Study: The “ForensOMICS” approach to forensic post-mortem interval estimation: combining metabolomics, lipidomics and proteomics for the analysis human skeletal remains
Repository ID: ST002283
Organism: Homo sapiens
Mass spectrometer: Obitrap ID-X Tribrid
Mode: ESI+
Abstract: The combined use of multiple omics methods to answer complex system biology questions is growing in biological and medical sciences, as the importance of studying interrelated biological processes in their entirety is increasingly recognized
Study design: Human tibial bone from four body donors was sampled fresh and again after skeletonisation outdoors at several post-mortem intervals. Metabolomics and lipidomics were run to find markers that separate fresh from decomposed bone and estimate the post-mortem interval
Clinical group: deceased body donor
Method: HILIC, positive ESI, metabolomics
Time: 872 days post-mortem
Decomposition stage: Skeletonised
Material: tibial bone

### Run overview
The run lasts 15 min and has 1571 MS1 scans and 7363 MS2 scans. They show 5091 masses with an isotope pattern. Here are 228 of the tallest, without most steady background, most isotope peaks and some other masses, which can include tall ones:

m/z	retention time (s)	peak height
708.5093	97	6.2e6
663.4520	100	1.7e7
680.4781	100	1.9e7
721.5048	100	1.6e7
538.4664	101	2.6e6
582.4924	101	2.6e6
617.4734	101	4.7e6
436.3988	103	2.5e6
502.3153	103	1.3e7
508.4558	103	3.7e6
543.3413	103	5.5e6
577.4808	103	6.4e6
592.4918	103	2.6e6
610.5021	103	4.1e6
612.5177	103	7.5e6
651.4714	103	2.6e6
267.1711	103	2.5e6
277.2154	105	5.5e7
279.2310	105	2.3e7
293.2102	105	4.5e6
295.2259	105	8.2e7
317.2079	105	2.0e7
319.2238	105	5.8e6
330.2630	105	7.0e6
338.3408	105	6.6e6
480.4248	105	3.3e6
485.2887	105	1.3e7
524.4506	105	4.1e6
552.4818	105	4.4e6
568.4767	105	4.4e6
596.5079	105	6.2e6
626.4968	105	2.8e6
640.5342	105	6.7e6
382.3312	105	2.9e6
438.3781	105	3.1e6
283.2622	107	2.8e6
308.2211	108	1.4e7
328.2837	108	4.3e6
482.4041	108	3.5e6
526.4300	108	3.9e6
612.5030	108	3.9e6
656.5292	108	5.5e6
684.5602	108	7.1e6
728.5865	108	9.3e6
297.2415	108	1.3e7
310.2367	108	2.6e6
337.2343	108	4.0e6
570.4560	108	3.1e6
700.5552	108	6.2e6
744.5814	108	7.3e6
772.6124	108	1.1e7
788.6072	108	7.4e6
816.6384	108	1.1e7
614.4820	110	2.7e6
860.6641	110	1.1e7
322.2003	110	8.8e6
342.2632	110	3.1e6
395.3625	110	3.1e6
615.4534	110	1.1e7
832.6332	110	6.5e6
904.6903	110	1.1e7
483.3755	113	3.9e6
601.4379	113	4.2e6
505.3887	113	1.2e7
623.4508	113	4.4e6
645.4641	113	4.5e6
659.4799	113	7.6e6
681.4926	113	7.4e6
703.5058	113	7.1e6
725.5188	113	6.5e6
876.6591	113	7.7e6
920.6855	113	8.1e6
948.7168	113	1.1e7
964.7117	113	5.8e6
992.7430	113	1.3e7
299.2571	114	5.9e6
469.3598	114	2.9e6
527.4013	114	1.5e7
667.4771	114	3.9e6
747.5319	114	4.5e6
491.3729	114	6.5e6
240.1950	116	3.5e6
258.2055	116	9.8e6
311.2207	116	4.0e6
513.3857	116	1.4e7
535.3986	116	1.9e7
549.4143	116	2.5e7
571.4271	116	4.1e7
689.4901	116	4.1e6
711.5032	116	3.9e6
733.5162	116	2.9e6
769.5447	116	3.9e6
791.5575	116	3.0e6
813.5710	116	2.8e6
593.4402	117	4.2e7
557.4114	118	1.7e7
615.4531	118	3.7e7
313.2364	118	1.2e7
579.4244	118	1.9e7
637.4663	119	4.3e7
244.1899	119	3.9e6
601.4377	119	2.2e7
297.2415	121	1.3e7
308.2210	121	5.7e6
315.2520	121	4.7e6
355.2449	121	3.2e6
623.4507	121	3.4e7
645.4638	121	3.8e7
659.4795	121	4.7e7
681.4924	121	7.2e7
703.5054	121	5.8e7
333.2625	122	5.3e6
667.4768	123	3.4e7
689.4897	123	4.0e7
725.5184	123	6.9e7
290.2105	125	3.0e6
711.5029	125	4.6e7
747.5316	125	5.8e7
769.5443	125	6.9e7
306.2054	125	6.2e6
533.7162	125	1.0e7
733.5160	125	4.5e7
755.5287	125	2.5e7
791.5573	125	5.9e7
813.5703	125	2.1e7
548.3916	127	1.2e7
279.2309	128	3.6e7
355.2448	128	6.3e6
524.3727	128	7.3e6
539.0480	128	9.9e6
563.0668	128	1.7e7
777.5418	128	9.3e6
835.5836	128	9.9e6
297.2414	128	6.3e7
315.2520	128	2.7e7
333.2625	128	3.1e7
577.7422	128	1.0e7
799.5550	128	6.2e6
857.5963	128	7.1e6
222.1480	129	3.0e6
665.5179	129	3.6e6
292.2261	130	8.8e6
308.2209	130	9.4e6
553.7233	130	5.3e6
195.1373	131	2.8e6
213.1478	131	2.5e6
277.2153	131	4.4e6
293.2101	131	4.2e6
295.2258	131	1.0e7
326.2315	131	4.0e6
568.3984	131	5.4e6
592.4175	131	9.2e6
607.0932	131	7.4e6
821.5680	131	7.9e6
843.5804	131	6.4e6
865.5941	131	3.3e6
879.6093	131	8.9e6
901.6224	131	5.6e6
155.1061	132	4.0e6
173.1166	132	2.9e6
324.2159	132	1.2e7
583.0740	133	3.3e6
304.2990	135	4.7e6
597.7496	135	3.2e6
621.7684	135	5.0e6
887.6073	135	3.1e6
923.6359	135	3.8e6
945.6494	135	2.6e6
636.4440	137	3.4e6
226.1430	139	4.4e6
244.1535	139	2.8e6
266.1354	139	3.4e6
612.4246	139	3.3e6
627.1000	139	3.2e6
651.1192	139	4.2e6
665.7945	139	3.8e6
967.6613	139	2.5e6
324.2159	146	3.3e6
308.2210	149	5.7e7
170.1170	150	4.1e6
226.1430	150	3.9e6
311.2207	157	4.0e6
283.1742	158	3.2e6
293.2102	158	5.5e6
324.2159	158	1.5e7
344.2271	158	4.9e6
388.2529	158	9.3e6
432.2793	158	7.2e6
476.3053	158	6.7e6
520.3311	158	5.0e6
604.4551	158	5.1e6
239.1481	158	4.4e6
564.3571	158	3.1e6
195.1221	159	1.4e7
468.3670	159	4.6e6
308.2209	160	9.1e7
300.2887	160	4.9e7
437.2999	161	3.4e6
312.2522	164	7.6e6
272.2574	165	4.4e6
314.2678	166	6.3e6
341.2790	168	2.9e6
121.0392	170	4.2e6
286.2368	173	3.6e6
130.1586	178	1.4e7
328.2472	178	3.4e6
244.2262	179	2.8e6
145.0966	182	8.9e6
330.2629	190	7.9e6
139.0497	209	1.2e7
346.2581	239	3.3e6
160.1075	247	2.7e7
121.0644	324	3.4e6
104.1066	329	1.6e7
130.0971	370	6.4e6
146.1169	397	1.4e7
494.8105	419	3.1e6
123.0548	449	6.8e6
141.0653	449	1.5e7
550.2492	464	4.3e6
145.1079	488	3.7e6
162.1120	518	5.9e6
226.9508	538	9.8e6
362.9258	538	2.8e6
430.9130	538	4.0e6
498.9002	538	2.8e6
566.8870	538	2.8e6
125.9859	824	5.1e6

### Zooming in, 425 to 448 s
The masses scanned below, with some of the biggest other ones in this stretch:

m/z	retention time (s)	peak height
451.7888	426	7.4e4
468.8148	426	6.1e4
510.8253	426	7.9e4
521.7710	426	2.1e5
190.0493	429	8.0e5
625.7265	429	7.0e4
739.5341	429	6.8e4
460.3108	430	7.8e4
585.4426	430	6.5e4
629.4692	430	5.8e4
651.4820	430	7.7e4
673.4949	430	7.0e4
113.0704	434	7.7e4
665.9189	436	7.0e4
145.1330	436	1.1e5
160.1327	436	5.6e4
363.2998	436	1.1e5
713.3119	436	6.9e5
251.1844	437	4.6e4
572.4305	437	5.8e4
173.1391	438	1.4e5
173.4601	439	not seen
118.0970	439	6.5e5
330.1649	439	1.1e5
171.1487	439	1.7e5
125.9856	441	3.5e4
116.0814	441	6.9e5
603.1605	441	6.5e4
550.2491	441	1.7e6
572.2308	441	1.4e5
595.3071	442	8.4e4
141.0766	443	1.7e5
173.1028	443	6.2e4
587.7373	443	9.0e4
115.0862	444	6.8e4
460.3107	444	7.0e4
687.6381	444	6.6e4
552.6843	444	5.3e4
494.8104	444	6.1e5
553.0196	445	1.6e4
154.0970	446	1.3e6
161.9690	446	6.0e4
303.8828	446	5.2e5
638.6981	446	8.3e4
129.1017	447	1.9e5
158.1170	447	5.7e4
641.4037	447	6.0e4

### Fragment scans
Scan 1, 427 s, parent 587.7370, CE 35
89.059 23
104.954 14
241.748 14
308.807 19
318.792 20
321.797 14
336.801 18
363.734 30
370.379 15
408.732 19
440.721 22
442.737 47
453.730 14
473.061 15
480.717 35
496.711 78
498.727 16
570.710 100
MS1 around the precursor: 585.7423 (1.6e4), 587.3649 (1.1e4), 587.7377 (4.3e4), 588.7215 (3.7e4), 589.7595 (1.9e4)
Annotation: Reads as inorganic or metal-containing ion.

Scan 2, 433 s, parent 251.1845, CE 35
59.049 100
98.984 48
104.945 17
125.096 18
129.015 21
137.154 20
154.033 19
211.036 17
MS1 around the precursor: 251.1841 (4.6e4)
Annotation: Ion formula probably C12H27O5+. Much of the strong signal is not assigned to this ion.

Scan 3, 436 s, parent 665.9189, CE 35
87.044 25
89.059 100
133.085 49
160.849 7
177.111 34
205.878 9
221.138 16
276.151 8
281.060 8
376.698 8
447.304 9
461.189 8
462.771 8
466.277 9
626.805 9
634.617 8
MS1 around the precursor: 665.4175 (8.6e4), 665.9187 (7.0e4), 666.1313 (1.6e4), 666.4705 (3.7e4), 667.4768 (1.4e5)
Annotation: No confident formula. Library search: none. The spectrum may be mixed.

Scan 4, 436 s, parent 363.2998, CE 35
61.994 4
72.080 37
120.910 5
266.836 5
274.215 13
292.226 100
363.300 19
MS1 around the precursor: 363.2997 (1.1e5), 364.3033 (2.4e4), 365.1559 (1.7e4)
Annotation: The ion is C22H39N2O2+.
Fragment ions: 72.080 C4H10N+; 274.215 C18H28NO+ (loss of C4H11NO); 292.226 C18H30NO2+ (loss of C4H9N); 363.300 precursor

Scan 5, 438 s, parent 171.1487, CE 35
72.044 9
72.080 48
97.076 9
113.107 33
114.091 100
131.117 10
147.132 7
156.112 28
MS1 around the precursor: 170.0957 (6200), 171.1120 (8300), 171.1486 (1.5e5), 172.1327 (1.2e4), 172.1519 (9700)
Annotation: Likely formula C9H18N2O ([M+H]+, ion C9H19N2O+).
Candidates for C9H18N2O [M+H]+, with the chance of each: N-[4-(prop-2-enylamino)butyl]acetamide, C=CCNCCCCNC(C)=O, p=9%; N-[4-(prop-1-en-2-ylamino)butyl]acetamide, C=C(C)NCCCCNC(C)=O, p=5%; none of these, p=86%
Fragment ions: 72.044 C3H6NO+ (loss of C6H13N); 72.080 C4H10N+ (loss of C5H9NO); 97.076 C5H9N2+ (loss of C4H10O); 113.107 C6H13N2+ (loss of C3H6O); 114.091 C6H12NO+ (loss of C3H7N); 131.117 C6H15N2O+ (loss of C3H4)

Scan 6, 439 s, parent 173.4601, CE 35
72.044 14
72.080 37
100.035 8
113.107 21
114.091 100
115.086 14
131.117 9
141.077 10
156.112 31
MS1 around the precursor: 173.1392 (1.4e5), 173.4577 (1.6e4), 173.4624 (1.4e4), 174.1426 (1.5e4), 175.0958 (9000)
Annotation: No confident formula. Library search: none. The spectrum may be mixed.

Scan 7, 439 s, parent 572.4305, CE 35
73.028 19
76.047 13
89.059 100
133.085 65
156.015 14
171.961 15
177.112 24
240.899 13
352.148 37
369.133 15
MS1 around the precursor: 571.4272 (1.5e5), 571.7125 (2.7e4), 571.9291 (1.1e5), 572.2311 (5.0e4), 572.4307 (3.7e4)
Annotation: No confident formula. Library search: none. The spectrum may be mixed.

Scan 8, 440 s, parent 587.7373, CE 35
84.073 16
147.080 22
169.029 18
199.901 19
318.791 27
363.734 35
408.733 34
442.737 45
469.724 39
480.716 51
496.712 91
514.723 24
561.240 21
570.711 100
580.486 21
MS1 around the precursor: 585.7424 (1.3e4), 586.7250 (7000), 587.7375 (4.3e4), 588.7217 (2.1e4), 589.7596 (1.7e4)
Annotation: Reads as inorganic or metal-containing ion.

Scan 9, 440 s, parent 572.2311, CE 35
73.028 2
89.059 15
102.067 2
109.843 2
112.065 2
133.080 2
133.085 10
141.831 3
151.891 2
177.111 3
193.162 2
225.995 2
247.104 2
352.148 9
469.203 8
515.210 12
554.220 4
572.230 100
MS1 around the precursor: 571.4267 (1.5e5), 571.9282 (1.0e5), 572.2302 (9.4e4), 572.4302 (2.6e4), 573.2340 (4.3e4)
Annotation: Likely formula C25H35N5O9 ([M+Na]+, ion C25H35N5NaO9+). A better scan would help confirm this. The spectrum may be mixed.
Fragment ions: 73.028 C3H5O2+; 89.059 C4H9O2+; 133.085 C6H13O3+; 177.111 C8H17O4+; 225.995 C6H5NNaO7+; 247.104 C11H16N2NaO3+; 469.203 C22H30N4NaO6+ (loss of C3H5NO3); 554.220 C25H33N5NaO8+ (loss of H2O); 572.230 precursor

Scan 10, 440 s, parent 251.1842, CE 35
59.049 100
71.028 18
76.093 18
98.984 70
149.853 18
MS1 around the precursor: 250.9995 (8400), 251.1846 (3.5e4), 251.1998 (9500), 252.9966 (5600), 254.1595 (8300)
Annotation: Ion formula probably C12H27O5+. A better scan would help confirm this. Much of the strong signal is not assigned to this ion.

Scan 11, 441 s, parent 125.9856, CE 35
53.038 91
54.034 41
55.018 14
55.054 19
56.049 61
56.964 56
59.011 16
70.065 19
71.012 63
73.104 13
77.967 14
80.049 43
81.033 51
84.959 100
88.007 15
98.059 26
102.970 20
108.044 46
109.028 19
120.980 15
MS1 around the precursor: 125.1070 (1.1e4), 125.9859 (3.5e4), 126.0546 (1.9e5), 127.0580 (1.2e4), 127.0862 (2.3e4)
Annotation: No confident formula. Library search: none. The spectrum may be mixed.

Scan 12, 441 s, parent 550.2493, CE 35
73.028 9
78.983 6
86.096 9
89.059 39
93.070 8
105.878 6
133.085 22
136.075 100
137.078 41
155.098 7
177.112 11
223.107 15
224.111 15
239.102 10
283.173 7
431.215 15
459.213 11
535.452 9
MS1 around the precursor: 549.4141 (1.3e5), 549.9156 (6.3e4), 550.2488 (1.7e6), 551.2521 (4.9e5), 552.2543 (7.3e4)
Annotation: Comes out with scan 9, and together they fit one molecule, C25H35N5O9, as [M+Na]+ there and [M+H]+ here. The ion is then C25H36N5O9+.
Fragment ions: 73.028 C3H5O2+; 86.096 C5H12N+; 89.059 C4H9O2+; 93.070 C7H9+; 133.085 C6H13O3+; 136.075 C8H10NO+; 223.107 C11H15N2O3+; 239.102 C11H15N2O4+; 283.173 C12H27O7+; 431.215 C23H31N2O6+ (loss of C2H5N3O3)

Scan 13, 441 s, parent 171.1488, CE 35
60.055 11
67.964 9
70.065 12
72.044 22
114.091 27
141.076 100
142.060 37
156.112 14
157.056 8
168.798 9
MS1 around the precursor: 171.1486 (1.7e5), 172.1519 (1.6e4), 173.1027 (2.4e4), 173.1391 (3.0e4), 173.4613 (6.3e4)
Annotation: Ion formula probably C9H19N2O+. Much of the strong signal is not assigned to this ion.

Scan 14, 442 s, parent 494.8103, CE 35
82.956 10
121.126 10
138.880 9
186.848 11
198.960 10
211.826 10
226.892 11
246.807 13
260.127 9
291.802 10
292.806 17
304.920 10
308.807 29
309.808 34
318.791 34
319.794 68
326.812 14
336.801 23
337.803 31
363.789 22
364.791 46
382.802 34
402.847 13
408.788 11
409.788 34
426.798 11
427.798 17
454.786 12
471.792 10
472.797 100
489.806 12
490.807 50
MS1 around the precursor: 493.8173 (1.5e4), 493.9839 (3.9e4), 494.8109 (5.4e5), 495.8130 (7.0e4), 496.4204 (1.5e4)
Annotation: Reads as inorganic or metal-containing ion.

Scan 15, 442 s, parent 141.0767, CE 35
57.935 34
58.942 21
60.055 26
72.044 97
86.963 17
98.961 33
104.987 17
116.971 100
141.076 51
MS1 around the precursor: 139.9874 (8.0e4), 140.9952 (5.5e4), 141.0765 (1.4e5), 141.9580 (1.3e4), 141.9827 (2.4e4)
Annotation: Ion formula probably C5H9N4O+. Much of the strong signal is not assigned to this ion.

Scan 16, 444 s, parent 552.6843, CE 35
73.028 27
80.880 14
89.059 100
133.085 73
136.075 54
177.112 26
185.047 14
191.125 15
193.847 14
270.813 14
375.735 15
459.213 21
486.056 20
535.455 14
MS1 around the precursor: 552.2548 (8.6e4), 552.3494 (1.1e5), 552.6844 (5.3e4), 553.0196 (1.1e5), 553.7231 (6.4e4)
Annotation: No confident formula. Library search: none. The spectrum may be mixed.

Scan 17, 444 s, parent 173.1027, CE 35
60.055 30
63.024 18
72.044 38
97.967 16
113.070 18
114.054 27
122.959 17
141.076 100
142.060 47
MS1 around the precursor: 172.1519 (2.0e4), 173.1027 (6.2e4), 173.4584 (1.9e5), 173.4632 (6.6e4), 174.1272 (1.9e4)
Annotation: The ion is C6H13N4O2+.
Fragment ions: 72.044 C3H6NO+ (loss of C3H7N3O); 113.070 C5H9N2O+ (loss of CH4N2O); 114.054 C5H8NO2+ (loss of CH5N3); 141.076 C5H9N4O+ (loss of CH4O); 142.060 C5H8N3O2+ (loss of CH5N)

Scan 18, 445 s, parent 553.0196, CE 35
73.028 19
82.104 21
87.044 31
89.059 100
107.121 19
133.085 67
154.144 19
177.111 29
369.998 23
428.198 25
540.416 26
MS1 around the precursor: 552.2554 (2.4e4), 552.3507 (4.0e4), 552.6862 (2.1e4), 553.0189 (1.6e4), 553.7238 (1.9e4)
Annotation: Ranked ion formulas (unconfirmed): C21H17N2O12S2+ 0.46. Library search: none. The spectrum may be mixed.

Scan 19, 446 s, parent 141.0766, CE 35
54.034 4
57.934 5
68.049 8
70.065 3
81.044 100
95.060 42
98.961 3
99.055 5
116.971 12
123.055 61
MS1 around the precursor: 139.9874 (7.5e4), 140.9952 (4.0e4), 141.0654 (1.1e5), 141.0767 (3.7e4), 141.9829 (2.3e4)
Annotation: Likely formula C5H8N4O ([M+H]+, ion C5H9N4O+). The spectrum may be mixed.

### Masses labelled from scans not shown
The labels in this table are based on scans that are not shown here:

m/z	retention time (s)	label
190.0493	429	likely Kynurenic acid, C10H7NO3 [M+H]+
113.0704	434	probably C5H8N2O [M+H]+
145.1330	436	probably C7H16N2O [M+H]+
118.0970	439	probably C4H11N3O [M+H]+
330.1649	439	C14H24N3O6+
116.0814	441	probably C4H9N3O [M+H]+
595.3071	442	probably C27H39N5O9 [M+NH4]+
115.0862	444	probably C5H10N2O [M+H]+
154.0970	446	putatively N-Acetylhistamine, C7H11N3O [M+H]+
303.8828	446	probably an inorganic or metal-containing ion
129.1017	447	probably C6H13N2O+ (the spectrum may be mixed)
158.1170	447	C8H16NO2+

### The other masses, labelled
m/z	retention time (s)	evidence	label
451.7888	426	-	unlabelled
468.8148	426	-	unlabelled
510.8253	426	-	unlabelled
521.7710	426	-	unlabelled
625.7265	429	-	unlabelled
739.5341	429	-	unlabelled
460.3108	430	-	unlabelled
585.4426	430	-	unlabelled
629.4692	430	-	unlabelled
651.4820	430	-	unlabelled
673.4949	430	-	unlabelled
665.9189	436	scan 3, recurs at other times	unlabelled (perhaps background, or a peak's tail)
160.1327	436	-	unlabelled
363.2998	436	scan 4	C22H39N2O2+
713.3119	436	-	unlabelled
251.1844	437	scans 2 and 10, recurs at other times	tentatively C12H27O5+ (the spectrum may be mixed) (perhaps background, or a peak's tail)
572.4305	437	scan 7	unlabelled
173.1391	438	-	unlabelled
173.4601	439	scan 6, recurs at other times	unlabelled (perhaps background, or a peak's tail)
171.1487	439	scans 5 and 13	probably C9H18N2O [M+H]+
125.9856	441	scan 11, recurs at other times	unlabelled (perhaps background, or a peak's tail)
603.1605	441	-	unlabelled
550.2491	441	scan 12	probably C25H35N5O9 [M+H]+
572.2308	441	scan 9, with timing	probably [M+Na]+ of the molecule that gives 550.2491 (C25H35N5O9)
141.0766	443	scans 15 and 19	probably C5H8N4O [M+H]+ (the spectrum may be mixed)
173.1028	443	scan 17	C6H13N4O2+
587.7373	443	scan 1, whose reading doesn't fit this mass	unlabelled
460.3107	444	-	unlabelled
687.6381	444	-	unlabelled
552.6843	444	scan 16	unlabelled
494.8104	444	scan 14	probably an inorganic or metal-containing ion
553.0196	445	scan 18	unlabelled
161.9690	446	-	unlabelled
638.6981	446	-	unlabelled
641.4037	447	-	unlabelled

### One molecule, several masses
- At 441 s, 2 masses probably come from one molecule, C25H35N5O9: 550.2491 [M+H]+ and 572.2308 [M+Na]+.